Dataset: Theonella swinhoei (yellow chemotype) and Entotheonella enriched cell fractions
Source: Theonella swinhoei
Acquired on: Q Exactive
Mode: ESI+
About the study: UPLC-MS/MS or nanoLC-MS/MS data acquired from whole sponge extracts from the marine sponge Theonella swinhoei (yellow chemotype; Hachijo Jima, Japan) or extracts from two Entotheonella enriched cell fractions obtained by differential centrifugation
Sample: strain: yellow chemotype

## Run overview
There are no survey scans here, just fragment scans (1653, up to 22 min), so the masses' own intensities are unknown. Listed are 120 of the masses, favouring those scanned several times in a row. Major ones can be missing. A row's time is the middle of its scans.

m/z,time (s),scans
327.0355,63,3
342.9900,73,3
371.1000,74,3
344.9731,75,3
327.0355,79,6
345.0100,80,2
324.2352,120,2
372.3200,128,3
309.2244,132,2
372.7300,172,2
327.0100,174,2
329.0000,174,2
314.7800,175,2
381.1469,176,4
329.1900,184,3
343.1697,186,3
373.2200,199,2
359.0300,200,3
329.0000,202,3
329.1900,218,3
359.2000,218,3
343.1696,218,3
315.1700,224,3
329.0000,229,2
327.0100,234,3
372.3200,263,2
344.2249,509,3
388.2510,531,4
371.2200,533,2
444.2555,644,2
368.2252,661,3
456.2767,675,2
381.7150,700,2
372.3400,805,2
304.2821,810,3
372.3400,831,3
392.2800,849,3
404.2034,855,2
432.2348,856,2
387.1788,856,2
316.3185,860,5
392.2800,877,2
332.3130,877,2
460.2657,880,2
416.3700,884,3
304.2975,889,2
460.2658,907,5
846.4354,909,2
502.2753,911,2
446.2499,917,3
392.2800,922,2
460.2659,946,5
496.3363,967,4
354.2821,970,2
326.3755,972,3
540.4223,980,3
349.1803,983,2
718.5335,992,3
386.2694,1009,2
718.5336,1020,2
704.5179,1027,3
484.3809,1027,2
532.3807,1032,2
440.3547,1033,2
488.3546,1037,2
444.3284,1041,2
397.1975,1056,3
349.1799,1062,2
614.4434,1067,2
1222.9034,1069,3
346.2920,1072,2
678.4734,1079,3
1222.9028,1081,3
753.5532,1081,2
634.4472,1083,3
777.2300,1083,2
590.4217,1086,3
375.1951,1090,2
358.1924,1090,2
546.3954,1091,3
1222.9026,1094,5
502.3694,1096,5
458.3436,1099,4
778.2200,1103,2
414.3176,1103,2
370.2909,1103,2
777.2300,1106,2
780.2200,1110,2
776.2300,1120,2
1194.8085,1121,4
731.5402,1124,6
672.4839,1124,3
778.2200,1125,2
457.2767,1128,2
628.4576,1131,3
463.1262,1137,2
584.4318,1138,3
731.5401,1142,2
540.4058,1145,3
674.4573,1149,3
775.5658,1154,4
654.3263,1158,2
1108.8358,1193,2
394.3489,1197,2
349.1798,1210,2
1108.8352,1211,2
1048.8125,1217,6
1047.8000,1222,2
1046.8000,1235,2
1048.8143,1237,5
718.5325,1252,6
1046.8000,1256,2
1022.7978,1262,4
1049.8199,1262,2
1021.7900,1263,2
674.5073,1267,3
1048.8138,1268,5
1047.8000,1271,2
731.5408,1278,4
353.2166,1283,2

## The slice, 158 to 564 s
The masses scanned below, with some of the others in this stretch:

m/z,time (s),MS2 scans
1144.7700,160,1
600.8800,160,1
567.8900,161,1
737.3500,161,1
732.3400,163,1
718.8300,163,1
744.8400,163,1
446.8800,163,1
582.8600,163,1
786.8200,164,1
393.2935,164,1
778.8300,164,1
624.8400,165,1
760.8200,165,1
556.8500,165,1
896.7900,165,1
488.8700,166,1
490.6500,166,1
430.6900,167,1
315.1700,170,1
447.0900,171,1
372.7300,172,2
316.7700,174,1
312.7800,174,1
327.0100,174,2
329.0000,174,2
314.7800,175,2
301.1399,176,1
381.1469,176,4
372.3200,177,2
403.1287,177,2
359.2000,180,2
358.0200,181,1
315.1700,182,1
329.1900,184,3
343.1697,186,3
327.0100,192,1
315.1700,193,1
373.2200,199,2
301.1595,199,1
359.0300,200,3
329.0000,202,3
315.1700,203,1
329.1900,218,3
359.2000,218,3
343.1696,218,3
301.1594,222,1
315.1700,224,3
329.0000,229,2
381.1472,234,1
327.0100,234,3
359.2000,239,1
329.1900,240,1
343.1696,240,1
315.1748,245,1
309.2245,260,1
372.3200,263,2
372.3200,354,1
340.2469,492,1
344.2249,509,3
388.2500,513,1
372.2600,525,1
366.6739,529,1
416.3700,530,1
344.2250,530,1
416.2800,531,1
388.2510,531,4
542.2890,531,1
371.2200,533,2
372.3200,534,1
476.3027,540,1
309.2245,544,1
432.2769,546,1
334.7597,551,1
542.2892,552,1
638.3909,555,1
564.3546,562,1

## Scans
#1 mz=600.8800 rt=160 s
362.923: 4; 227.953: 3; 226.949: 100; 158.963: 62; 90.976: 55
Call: Likely inorganic or metal-containing ion.

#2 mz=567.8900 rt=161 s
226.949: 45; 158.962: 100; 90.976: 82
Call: Likely inorganic or metal-containing ion.

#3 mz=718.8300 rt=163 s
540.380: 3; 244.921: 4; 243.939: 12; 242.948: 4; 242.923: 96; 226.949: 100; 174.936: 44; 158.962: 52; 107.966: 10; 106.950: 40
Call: Reads as salt cluster ion (C10H10O20Na10K+).

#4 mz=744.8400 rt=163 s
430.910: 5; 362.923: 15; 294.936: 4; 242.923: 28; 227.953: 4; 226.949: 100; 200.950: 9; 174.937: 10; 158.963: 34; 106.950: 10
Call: Reads as salt cluster ion (C8H12O22SNa11+).

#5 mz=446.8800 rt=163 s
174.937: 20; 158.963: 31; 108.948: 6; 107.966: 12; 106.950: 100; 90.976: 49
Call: Likely inorganic or metal-containing ion.

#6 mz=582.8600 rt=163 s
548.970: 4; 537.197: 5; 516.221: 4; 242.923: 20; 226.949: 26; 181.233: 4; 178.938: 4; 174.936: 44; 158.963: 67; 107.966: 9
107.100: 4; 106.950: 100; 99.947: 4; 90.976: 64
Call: Likely inorganic or metal-containing ion.

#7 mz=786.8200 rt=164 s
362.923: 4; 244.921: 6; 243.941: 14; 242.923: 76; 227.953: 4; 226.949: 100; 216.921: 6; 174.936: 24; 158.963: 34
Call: Reads as salt cluster ion (C11H7O18F6Na9K+).

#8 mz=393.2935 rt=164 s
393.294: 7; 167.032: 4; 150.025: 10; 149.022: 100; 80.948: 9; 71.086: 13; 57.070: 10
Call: Ion formula probably C22H42NaO4+. This scan alone may not settle the call.

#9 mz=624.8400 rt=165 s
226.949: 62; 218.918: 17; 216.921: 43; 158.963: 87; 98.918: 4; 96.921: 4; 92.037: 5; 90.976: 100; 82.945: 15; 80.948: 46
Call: Likely inorganic or metal-containing ion.

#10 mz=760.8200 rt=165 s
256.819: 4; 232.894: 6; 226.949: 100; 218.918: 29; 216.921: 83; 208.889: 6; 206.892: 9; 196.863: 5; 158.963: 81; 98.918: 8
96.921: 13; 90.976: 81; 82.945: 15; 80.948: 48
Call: Reads as salt cluster ion (C10H10O20ClNa12+).

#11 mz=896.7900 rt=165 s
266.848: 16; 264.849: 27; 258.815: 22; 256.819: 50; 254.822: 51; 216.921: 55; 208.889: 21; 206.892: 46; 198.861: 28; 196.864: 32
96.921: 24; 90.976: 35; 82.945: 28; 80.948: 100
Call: Reads as salt cluster ion (C12H12O24ClNa14+). This scan alone may not settle the call.

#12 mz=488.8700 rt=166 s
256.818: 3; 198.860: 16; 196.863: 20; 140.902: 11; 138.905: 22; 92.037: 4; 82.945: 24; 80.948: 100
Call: Likely inorganic or metal-containing ion.

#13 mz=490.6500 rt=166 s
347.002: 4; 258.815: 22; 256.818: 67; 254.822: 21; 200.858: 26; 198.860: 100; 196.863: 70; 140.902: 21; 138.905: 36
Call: Likely inorganic or metal-containing ion.

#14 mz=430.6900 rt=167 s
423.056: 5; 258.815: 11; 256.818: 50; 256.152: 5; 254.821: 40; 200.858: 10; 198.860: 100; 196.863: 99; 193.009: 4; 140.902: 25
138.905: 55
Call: Likely inorganic or metal-containing ion.

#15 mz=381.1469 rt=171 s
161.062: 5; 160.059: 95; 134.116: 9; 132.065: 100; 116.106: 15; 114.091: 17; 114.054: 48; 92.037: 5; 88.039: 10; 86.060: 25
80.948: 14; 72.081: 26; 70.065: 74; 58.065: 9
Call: EGTA, C14H24N2O10, [M+H]+, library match (level 2). SMILES O=C(O)CN(CCOCCOCCN(CC(=O)O)CC(=O)O)CC(=O)O. (Organic acids and derivatives / Carboxylic acids and derivatives).
Assigned peaks: 58.065 C3H8N+; 70.065 C4H8N+; 72.081 C4H10N+; 86.060 C4H8NO+; 88.039 C3H6NO2+; 114.054 C5H8NO2+; 114.091 C6H12NO+; 116.106 C6H14NO+; 132.065 C5H10NO3+; 134.116 C6H16NO2+; 160.059 C6H10NO4+ (piece *CCN(CC(=O)O)CC(=O)O)

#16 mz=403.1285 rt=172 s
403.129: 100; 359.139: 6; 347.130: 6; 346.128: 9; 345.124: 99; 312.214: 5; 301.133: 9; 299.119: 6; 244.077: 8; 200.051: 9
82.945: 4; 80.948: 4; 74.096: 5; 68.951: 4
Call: Elutes with scan 15, and together they fit one molecule, C14H24N2O10, as [M+H]+ there and [M+Na]+ here. Neutral formula C14H24N2O10 ([M+Na]+); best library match EGTA, SMILES O=C(O)CN(CCOCCOCCN(CC(=O)O)CC(=O)O)CC(=O)O. (Organic acids and derivatives > Carboxylic acids and derivatives).
Assigned peaks: 74.096 C4H12N+; 200.051 C6H11NNaO5+; 244.077 C8H15NNaO6+; 299.119 C11H20N2NaO6+; 345.124 C12H22N2NaO8+ loss of C2H2O2; 359.139 C13H24N2NaO8+ loss of CO2; 403.129 C14H24N2NaO10+ precursor

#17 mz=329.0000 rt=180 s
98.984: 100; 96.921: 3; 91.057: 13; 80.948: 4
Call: Likely formula C10H14N2O4S2 ([M+K]+, ion C10H14KN2O4S2+). Class: Benzene and substituted derivatives. This scan alone may not settle the call.
Assigned peaks: 91.057 C4H11S+; 98.984 C2H4KO2+

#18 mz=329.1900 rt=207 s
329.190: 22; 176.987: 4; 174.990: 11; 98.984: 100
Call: Ion formula probably C15H30NaO6+. Another ion of the same compound would help confirm this.

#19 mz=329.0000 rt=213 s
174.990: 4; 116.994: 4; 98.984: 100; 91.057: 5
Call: Likely formula C10H14N2O4S2 ([M+K]+, ion C10H14KN2O4S2+). Class: Benzene and substituted derivatives. This scan alone may not settle the call.
Assigned peaks: 91.057 C4H11S+; 98.984 C2H4KO2+; 116.994 C2H6KO3+

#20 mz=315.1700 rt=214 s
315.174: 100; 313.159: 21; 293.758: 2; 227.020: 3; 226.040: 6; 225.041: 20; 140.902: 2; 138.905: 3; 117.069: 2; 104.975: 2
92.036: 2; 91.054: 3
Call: Small ions: 117.069 C9H9+, 91.054 C7H7+.

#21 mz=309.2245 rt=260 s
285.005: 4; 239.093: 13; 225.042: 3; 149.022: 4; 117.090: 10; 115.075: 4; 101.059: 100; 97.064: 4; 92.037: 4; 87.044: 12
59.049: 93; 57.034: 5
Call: Likely formula C15H32O6 ([M+H]+, ion C15H33O6+). Class: Organooxygen compounds.
Assigned peaks: 57.034 C3H5O+; 59.049 C3H7O+; 87.044 C4H7O2+; 101.059 C5H9O2+; 117.090 C6H13O2+
Candidates for C15H32O6 [M+H]+, with the chance of each: PPG (5), CC(O)COC(C)COC(C)COC(C)COC(C)CO (8%); CC(O)COC(C)COCC(C)OCC(C)OCC(C)O (4%); not listed (88%)

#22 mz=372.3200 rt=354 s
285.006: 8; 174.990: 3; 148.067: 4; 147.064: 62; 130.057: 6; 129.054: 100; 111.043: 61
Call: Small ions: 129.054 C6H9O3+, 111.043 C6H7O2+.

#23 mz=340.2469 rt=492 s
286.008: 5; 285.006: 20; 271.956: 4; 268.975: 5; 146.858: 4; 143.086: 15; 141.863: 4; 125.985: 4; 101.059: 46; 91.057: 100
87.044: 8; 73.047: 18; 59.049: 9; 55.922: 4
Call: Small ions: 101.059 C5H9O2+, 87.044 C4H7O2+, 59.049 C3H7O+.

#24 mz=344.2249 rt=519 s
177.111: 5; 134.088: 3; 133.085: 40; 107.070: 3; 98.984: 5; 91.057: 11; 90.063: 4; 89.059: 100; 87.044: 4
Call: [M+NH4]+ of C14H30O8: heptaethylene glycol, OCCOCCOCCOCCOCCOCCOCCO. Class: Organooxygen compounds.
Assigned peaks: 89.059 C4H9O2+ (piece *CCOCCO); 133.085 C6H13O3+ (piece *CCOCCOCCO); 177.111 C8H17O4+ (piece *CCOCCOCCOCCO)
Candidates for C14H30O8 [M+NH4]+, with the chance of each: heptaethylene glycol, OCCOCCOCCOCCOCCOCCOCCO (94%); not listed (6%)

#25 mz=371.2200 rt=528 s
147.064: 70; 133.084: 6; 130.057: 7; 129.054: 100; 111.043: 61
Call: Tentative formulas, best first: C23H31O4+, score 0.36. Small ions: 129.054 C6H9O3+, 111.043 C6H7O2+.

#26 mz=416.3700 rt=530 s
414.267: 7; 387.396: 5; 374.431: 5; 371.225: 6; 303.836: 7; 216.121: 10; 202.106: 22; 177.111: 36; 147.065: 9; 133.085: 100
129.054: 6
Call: Ion formula C24H50NO4+; adduct and structure open. Class: Fatty Acyls.
Assigned peaks: 129.054 C6H9O3+; 147.065 C6H11O4+

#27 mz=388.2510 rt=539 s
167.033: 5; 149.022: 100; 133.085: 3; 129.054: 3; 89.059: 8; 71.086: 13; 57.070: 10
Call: Tentatively Octaethylene glycol, OCCOCCOCCOCCOCCOCCOCCOCCO (C16H34O9, [M+NH4]+).
Assigned peaks: 57.070 C4H9+; 71.086 C5H11+; 89.059 C4H9O2+; 149.022 C8H5O3+; 167.033 C8H7O4+
Candidates for C16H34O9 [M+NH4]+, with the chance of each: Octaethylene glycol, OCCOCCOCCOCCOCCOCCOCCOCCO (58%); not listed (42%)

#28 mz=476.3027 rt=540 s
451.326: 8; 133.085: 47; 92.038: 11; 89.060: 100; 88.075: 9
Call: [M+NH4]+ of C20H42O11: decaethylene glycol, OCCOCCOCCOCCOCCOCCOCCOCCOCCOCCO. Class: Organooxygen compounds.
Assigned peaks: 89.060 C4H9O2+ (piece *CCOCCO); 133.085 C6H13O3+ (piece *CCOCCOCCO)
Candidates for C20H42O11 [M+NH4]+, with the chance of each: decaethylene glycol, OCCOCCOCCOCCOCCOCCOCCOCCOCCOCCO (90%); COC(COCCOCCOCCOCCOCCOCCOCCOCCO)OC (4%); not listed (6%)

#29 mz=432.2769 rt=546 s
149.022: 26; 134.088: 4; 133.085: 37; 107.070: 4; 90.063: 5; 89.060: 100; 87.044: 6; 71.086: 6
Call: [M+NH4]+ of C18H38O10, probably Nonaethylene glycol, OCCOCCOCCOCCOCCOCCOCCOCCOCCO. Class: Organooxygen compounds.
Assigned peaks: 71.086 C5H11+; 87.044 C4H7O2+; 89.060 C4H9O2+ (piece *CCOCCO); 107.070 C4H11O3+ (piece *OCCOCCO); 133.085 C6H13O3+ (piece *CCOCCOCCO); 149.022 C8H5O3+
Candidates for C18H38O10 [M+NH4]+, with the chance of each: Nonaethylene glycol, OCCOCCOCCOCCOCCOCCOCCOCCOCCO (86%); not listed (14%)

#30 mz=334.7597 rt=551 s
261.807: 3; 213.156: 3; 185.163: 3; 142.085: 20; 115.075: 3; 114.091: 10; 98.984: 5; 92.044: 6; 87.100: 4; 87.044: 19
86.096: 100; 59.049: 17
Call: Small ions: 114.091 C6H12NO+, 87.044 C4H7O2+, 86.096 C5H12N+, 59.049 C3H7O+. Commonly read as 86.096 (leucine or isoleucine immonium), though other structures fit.

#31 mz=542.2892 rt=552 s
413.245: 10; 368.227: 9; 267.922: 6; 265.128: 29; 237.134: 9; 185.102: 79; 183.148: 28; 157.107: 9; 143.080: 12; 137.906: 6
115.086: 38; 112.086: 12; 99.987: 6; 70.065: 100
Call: Small ions: 157.107 C6H13N4O+, 143.080 C6H11N2O2+, 115.086 C5H11N2O+, 70.065 C4H8N+. Commonly read as 70.065 (proline immonium), though other structures fit.

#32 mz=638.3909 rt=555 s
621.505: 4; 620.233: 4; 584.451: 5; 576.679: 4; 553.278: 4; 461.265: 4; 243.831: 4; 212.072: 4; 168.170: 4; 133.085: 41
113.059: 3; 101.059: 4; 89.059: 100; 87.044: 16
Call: Likely formula C27H56O15 ([M+NH4]+, ion C27H60NO15+). Class: Glycerolipids.
Assigned peaks: 87.044 C4H7O2+; 89.059 C4H9O2+; 101.059 C5H9O2+; 133.085 C6H13O3+
Candidates for C27H56O15 [M+NH4]+, with the chance of each: OCCOCCOCCOCCOCCOCCOCCOCCOCCOCCOCCOCOCCOCCO (11%); OCCOCCOCCOCCOCCOCCOCC(O)COCCOCCOCCOCCOCCOCCO (in silico) (10%); not listed (79%)

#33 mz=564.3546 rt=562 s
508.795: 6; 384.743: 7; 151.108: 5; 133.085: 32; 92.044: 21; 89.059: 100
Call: [M+NH4]+ of C24H50O13, probably dodecaethylene glycol, OCCOCCOCCOCCOCCOCCOCCOCCOCCOCCOCCOCCO. Class: Organooxygen compounds.
Assigned peaks: 89.059 C4H9O2+ (piece *CCOCCO); 133.085 C6H13O3+ (piece *CCOCCOCCO)
Candidates for C24H50O13 [M+NH4]+, with the chance of each: dodecaethylene glycol, OCCOCCOCCOCCOCCOCCOCCOCCOCCOCCOCCOCCO (82%); not listed (18%)

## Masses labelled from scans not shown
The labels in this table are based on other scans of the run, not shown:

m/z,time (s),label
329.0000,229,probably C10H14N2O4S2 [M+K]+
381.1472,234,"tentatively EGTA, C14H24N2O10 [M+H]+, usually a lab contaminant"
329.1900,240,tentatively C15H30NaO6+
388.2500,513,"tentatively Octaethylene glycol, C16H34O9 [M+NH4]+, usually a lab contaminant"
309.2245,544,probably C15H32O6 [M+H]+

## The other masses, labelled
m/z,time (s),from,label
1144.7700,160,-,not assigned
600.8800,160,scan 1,probably an inorganic or metal-containing ion
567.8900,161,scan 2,probably an inorganic or metal-containing ion
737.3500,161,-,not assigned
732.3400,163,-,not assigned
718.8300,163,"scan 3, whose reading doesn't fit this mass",not assigned
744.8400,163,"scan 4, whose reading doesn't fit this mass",not assigned
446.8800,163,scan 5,probably an inorganic or metal-containing ion
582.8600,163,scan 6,probably an inorganic or metal-containing ion
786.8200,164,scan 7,probably a salt cluster ion
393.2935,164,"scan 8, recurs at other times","tentatively C22H42NaO4+ (perhaps background, or a peak's tail)"
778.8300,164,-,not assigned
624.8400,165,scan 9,probably an inorganic or metal-containing ion
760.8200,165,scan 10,probably a salt cluster ion
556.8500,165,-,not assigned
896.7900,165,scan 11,probably a salt cluster ion
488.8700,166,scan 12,probably an inorganic or metal-containing ion
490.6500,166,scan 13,probably an inorganic or metal-containing ion
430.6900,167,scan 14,probably an inorganic or metal-containing ion
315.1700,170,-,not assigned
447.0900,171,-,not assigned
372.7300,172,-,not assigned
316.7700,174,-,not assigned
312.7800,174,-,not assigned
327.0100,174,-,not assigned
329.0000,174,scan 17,probably C10H14N2O4S2 [M+K]+
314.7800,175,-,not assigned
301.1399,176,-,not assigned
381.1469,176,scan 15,"putatively EGTA, C14H24N2O10 [M+H]+, usually a lab contaminant"
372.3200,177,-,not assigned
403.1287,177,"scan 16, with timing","probably [M+Na]+ of the molecule that gives 381.1469 (putatively EGTA), usually a lab contaminant"
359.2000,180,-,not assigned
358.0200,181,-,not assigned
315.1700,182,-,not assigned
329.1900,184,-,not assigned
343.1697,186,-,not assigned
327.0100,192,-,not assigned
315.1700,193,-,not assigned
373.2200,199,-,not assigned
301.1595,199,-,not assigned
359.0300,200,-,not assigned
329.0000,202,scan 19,probably C10H14N2O4S2 [M+K]+
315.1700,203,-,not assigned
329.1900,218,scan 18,tentatively C15H30NaO6+
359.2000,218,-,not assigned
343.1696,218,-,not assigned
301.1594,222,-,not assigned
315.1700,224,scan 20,not assigned
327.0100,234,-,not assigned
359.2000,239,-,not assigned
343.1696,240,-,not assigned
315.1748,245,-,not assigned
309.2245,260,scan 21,probably C15H32O6 [M+H]+
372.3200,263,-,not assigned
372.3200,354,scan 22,not assigned
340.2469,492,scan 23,not assigned
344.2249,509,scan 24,"heptaethylene glycol, C14H30O8 [M+NH4]+, usually a lab contaminant"
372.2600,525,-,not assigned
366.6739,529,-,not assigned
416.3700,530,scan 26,C24H50NO4+
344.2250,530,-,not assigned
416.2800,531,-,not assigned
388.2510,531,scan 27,"tentatively Octaethylene glycol, C16H34O9 [M+NH4]+, usually a lab contaminant"
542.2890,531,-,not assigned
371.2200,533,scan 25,not assigned
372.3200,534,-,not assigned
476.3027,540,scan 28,"decaethylene glycol, C20H42O11 [M+NH4]+, usually a lab contaminant"
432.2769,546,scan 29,"likely Nonaethylene glycol, C18H38O10 [M+NH4]+, usually a lab contaminant"
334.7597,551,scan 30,not assigned
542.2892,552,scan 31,not assigned
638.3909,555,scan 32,probably C27H56O15 [M+NH4]+
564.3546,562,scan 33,"likely dodecaethylene glycol, C24H50O13 [M+NH4]+, usually a lab contaminant"

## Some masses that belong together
- At 176 s, 2 masses probably come from one molecule, putatively EGTA (C14H24N2O10), usually a lab contaminant: 381.1469 [M+H]+ and 403.1287 [M+Na]+.